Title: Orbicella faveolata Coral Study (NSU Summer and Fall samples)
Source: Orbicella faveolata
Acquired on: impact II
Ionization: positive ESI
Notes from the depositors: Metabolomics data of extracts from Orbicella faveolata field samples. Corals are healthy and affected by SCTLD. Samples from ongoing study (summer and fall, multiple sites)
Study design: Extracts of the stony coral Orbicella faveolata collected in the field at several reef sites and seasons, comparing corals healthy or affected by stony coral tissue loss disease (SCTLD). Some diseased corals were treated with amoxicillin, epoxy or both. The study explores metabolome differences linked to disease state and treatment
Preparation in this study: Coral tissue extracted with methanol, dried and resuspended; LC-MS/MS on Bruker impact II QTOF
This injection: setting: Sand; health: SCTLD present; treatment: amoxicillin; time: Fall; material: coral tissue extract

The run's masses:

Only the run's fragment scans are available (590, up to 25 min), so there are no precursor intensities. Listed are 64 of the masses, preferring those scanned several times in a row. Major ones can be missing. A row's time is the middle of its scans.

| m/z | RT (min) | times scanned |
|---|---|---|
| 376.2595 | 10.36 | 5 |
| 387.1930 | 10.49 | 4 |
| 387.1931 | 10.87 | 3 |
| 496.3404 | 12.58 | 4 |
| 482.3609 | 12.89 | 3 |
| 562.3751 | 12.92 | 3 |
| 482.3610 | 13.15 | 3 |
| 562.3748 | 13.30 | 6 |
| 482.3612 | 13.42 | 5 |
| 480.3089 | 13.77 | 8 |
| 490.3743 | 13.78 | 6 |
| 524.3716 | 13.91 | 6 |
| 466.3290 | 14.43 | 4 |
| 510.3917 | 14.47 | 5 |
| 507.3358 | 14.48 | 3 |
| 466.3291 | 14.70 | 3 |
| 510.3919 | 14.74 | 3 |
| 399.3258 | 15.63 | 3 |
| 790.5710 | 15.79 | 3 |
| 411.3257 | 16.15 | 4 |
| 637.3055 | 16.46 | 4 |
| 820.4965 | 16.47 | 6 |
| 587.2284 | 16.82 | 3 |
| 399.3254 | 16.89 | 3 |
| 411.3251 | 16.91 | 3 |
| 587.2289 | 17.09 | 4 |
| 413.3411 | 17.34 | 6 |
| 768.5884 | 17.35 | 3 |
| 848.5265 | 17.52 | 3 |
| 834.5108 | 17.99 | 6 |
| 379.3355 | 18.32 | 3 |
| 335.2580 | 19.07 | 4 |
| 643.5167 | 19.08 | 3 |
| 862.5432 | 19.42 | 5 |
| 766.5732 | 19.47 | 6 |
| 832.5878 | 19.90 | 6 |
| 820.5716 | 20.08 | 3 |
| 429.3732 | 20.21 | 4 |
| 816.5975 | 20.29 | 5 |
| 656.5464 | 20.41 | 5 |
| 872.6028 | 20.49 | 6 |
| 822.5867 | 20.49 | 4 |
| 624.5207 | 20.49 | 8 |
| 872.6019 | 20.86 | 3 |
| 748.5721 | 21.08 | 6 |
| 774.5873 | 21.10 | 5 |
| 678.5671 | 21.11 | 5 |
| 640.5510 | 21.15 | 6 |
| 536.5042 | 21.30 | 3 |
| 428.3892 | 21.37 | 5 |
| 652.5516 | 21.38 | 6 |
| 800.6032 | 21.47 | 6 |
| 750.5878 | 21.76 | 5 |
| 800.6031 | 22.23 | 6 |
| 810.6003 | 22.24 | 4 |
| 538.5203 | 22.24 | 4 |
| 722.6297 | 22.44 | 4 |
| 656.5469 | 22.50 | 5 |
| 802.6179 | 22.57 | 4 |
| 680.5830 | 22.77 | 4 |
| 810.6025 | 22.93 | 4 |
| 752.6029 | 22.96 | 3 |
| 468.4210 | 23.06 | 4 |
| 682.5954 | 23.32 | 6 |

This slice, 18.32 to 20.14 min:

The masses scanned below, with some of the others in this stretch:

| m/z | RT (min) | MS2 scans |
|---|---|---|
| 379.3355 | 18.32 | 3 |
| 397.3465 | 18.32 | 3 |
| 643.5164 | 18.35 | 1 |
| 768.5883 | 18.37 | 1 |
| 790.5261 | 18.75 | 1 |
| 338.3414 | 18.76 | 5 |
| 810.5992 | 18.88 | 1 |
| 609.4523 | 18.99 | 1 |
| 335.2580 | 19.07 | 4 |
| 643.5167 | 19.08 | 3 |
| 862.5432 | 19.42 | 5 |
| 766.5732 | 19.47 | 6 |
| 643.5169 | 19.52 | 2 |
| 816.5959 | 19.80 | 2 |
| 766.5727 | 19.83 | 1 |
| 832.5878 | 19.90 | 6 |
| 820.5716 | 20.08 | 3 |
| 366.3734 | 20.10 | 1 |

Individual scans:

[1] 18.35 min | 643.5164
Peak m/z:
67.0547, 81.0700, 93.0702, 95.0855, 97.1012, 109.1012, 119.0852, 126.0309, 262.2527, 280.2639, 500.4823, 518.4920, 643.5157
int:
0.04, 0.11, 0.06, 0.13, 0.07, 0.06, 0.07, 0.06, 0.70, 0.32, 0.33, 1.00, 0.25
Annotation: Likely formula C36H71N2O5P ([M+H]+, ion C36H72N2O5P+).
Peak formulas, by exact mass: 81.0700: C6H9+; 93.0702: C7H9+; 95.0855: C7H11+; 97.1012: C7H13+; 109.1012: C8H13+; 119.0852: C9H11+; 126.0309: C2H9NO3P+; 262.2527: C18H32N+; 280.2639: C18H34NO+; 500.4823: C34H62NO+; 518.4920: C34H64NO2+ loss of C2H8NO3P; 643.5157: C36H72N2O5P+ (precursor)
Candidates for C36H71N2O5P [M+H]+, with the chance of each: CCCCCCCCCC=CCCC=CC(O)C(COP(=O)(O)CCN)NC(=O)CCCCCCCCCCCCCCC 0.57; not listed 0.43

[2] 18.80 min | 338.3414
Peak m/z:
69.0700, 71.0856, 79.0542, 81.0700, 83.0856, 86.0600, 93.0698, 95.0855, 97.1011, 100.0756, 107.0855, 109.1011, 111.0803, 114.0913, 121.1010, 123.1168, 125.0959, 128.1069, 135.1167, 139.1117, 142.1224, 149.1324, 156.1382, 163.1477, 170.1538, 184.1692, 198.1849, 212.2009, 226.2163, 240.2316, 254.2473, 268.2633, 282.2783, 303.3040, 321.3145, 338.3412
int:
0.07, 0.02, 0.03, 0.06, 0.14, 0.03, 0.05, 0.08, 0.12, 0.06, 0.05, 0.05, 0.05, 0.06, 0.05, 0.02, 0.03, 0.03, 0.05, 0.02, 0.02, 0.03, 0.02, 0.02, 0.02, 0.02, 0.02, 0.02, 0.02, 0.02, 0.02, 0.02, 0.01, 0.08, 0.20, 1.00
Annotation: Likely formula C22H43NO ([M+H]+, ion C22H44NO+). Likely class: Fatty Acyls.
Peak formulas, by exact mass: 69.0700: C5H9+; 71.0856: C5H11+; 79.0542: C6H7+; 81.0700: C6H9+; 83.0856: C6H11+; 86.0600: C4H8NO+; 93.0698: C7H9+; 95.0855: C7H11+; 97.1011: C7H13+; 100.0756: C5H10NO+; 107.0855: C8H11+; 109.1011: C8H13+; 111.0803: C7H11O+; 114.0913: C6H12NO+; 121.1010: C9H13+; 123.1168: C9H15+; 125.0959: C8H13O+; 128.1069: C7H14NO+; 135.1167: C10H15+; 139.1117: C9H15O+ loss of C13H29N; 142.1224: C8H16NO+ loss of C14H28; 149.1324: C11H17+; 156.1382: C9H18NO+ loss of C13H26; 163.1477: C12H19+; 170.1538: C10H20NO+ loss of C12H24; 184.1692: C11H22NO+ loss of C11H22; 198.1849: C12H24NO+ loss of C10H20; 212.2009: C13H26NO+ loss of C9H18; 226.2163: C14H28NO+ loss of C8H16; 240.2316: C15H30NO+ loss of C7H14; 254.2473: C16H32NO+ loss of C6H12; 268.2633: C17H34NO+ loss of C5H10; 282.2783: C18H36NO+ loss of C4H8; 303.3040: C22H39+ loss of H2O + NH3; 321.3145: C22H41O+ loss of NH3; 338.3412: C22H44NO+ (precursor)

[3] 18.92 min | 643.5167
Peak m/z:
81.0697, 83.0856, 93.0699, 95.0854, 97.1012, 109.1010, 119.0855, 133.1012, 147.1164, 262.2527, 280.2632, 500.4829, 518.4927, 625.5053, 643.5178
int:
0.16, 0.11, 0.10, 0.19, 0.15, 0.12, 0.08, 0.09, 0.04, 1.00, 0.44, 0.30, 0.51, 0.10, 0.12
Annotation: Likely formula C36H71N2O5P ([M+H]+, ion C36H72N2O5P+).
Peak formulas, by exact mass: 81.0697: C6H9+; 83.0856: C6H11+; 93.0699: C7H9+; 95.0854: C7H11+; 97.1012: C7H13+; 109.1010: C8H13+; 119.0855: C9H11+; 133.1012: C10H13+; 262.2527: C18H32N+; 280.2632: C18H34NO+; 500.4829: C34H62NO+; 518.4927: C34H64NO2+ loss of C2H8NO3P; 625.5053: C36H70N2O4P+ loss of H2O; 643.5178: C36H72N2O5P+ (precursor)
Candidates for C36H71N2O5P [M+H]+, with the chance of each: CCCCCCCCCC=CCCC=CC(O)C(COP(=O)(O)CCN)NC(=O)CCCCCCCCCCCCCCC 0.57; not listed 0.43

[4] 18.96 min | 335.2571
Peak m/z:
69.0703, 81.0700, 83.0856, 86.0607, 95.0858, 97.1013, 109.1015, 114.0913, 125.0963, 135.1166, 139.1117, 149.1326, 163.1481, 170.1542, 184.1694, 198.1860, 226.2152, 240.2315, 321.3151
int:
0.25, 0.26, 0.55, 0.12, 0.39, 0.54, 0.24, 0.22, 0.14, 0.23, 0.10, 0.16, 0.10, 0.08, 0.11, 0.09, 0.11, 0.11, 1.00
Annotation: The ion is C21H35O3+. A better scan would help confirm this.
Peak formulas, by exact mass: 69.0703: C5H9+; 81.0700: C6H9+; 83.0856: C6H11+; 95.0858: C7H11+; 97.1013: C7H13+; 109.1015: C8H13+; 125.0963: C8H13O+; 135.1166: C10H15+; 139.1117: C9H15O+ loss of C12H20O2; 149.1326: C11H17+ loss of C10H18O3; 163.1481: C12H19+ loss of C9H16O3
Candidates for C21H34O3 [M+H]+, with the chance of each: 3-[(Z)-hexadec-7-enyl]-4-methylfuran-2,5-dione, CCCCCCCCC=CCCCCCCC1=C(C)C(=O)OC1=O 0.06; CCCC(C)CC(C)CC(C)C=C(C)c1oc(=O)c(C)c(O)c1C 0.05; not listed 0.89

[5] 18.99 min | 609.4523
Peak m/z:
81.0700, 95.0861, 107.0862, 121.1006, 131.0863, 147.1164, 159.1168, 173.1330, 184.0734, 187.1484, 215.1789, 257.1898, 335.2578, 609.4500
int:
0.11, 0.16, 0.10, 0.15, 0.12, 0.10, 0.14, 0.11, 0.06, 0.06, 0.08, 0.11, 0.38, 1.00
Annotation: Likely formula C39H60O5 ([M+H]+, ion C39H61O5+). Likely class: Glycerolipids.
Peak formulas, by exact mass: 81.0700: C6H9+; 95.0861: C7H11+; 107.0862: C8H11+; 121.1006: C9H13+; 131.0863: C10H11+; 147.1164: C11H15+; 159.1168: C12H15+; 173.1330: C13H17+; 187.1484: C14H19+; 215.1789: C16H23+; 257.1898: C18H25O+; 335.2578: C21H35O3+; 609.4500: C39H61O5+ (precursor)

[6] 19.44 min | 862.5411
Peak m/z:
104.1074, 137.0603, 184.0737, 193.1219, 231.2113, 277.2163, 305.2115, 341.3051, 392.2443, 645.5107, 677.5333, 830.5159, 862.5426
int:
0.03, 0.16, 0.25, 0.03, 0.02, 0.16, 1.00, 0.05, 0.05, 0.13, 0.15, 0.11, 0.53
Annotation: Tentative composition C44H81NO13P+.
Peak formulas, by exact mass: 137.0603: C8H9O2+; 184.0737: C5H15NO4P+; 277.2163: C18H29O2+; 305.2115: C19H29O3+; 341.3051: C21H41O3+; 392.2443: C22H34NO5+; 645.5107: C40H69O6+; 677.5333: C41H73O7+ loss of C3H8NO6P; 830.5159: C43H77NO12P+ loss of CH4O; 862.5426: C44H81NO13P+ (precursor)
Candidates for C44H80NO13P [M+H]+, with the chance of each: CCCCCCCCCCCCCCCCCC(=O)OCC(COP(=O)(O)OCC(N)C(=O)O)OC(=O)CCCCCCC1C(O)CC(=O)C1C=CC(O)CCCCC 0.07; CCCCCCCCCCCCCCCCCC(=O)OC(COC(=O)CCCCCCC1C(=O)CC(O)C1C=CC(O)CCCCC)COP(=O)(O)OCC(N)C(=O)O 0.05; not listed 0.88

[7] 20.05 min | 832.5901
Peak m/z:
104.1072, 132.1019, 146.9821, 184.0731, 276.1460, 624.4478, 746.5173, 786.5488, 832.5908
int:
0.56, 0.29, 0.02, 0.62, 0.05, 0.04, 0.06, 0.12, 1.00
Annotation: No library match. No confident formula. Mass differences fit C2H6O to 786.5488. By mass alone: 104.1072 C5H14NO+.

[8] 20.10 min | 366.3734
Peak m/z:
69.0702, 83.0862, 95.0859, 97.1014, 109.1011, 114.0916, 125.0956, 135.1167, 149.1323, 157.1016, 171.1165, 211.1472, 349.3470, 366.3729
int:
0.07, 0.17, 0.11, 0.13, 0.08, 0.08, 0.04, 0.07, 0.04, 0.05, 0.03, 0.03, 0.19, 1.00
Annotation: Likely formula C24H47NO ([M+H]+, ion C24H48NO+).
Peak formulas, by exact mass: 69.0702: C5H9+; 83.0862: C6H11+; 95.0859: C7H11+; 97.1014: C7H13+; 109.1011: C8H13+; 114.0916: C6H12NO+; 125.0956: C8H13O+; 135.1167: C10H15+; 149.1323: C11H17+; 349.3470: C24H45O+ loss of NH3; 366.3729: C24H48NO+ (precursor)

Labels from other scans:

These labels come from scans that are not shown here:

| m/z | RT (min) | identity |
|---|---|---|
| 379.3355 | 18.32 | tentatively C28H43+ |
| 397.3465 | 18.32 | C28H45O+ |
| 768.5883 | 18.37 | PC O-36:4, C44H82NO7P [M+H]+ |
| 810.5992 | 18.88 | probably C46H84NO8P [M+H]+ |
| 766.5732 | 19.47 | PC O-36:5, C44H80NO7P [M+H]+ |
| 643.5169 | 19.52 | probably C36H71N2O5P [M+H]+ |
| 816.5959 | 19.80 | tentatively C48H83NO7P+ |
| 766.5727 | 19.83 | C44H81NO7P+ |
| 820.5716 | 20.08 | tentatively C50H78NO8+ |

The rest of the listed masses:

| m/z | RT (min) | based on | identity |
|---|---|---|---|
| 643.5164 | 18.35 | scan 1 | probably C36H71N2O5P [M+H]+ |
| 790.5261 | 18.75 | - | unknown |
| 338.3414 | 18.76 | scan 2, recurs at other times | probably C22H43NO [M+H]+ (perhaps background, or a peak's tail) |
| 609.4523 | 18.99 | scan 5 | probably C39H60O5 [M+H]+ |
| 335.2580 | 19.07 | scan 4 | probably C21H35O3+ |
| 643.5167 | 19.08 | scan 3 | probably C36H71N2O5P [M+H]+ |
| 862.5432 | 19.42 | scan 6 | tentatively C44H81NO13P+ |
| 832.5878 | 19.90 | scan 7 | unknown |
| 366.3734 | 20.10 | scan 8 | probably C24H47NO [M+H]+ |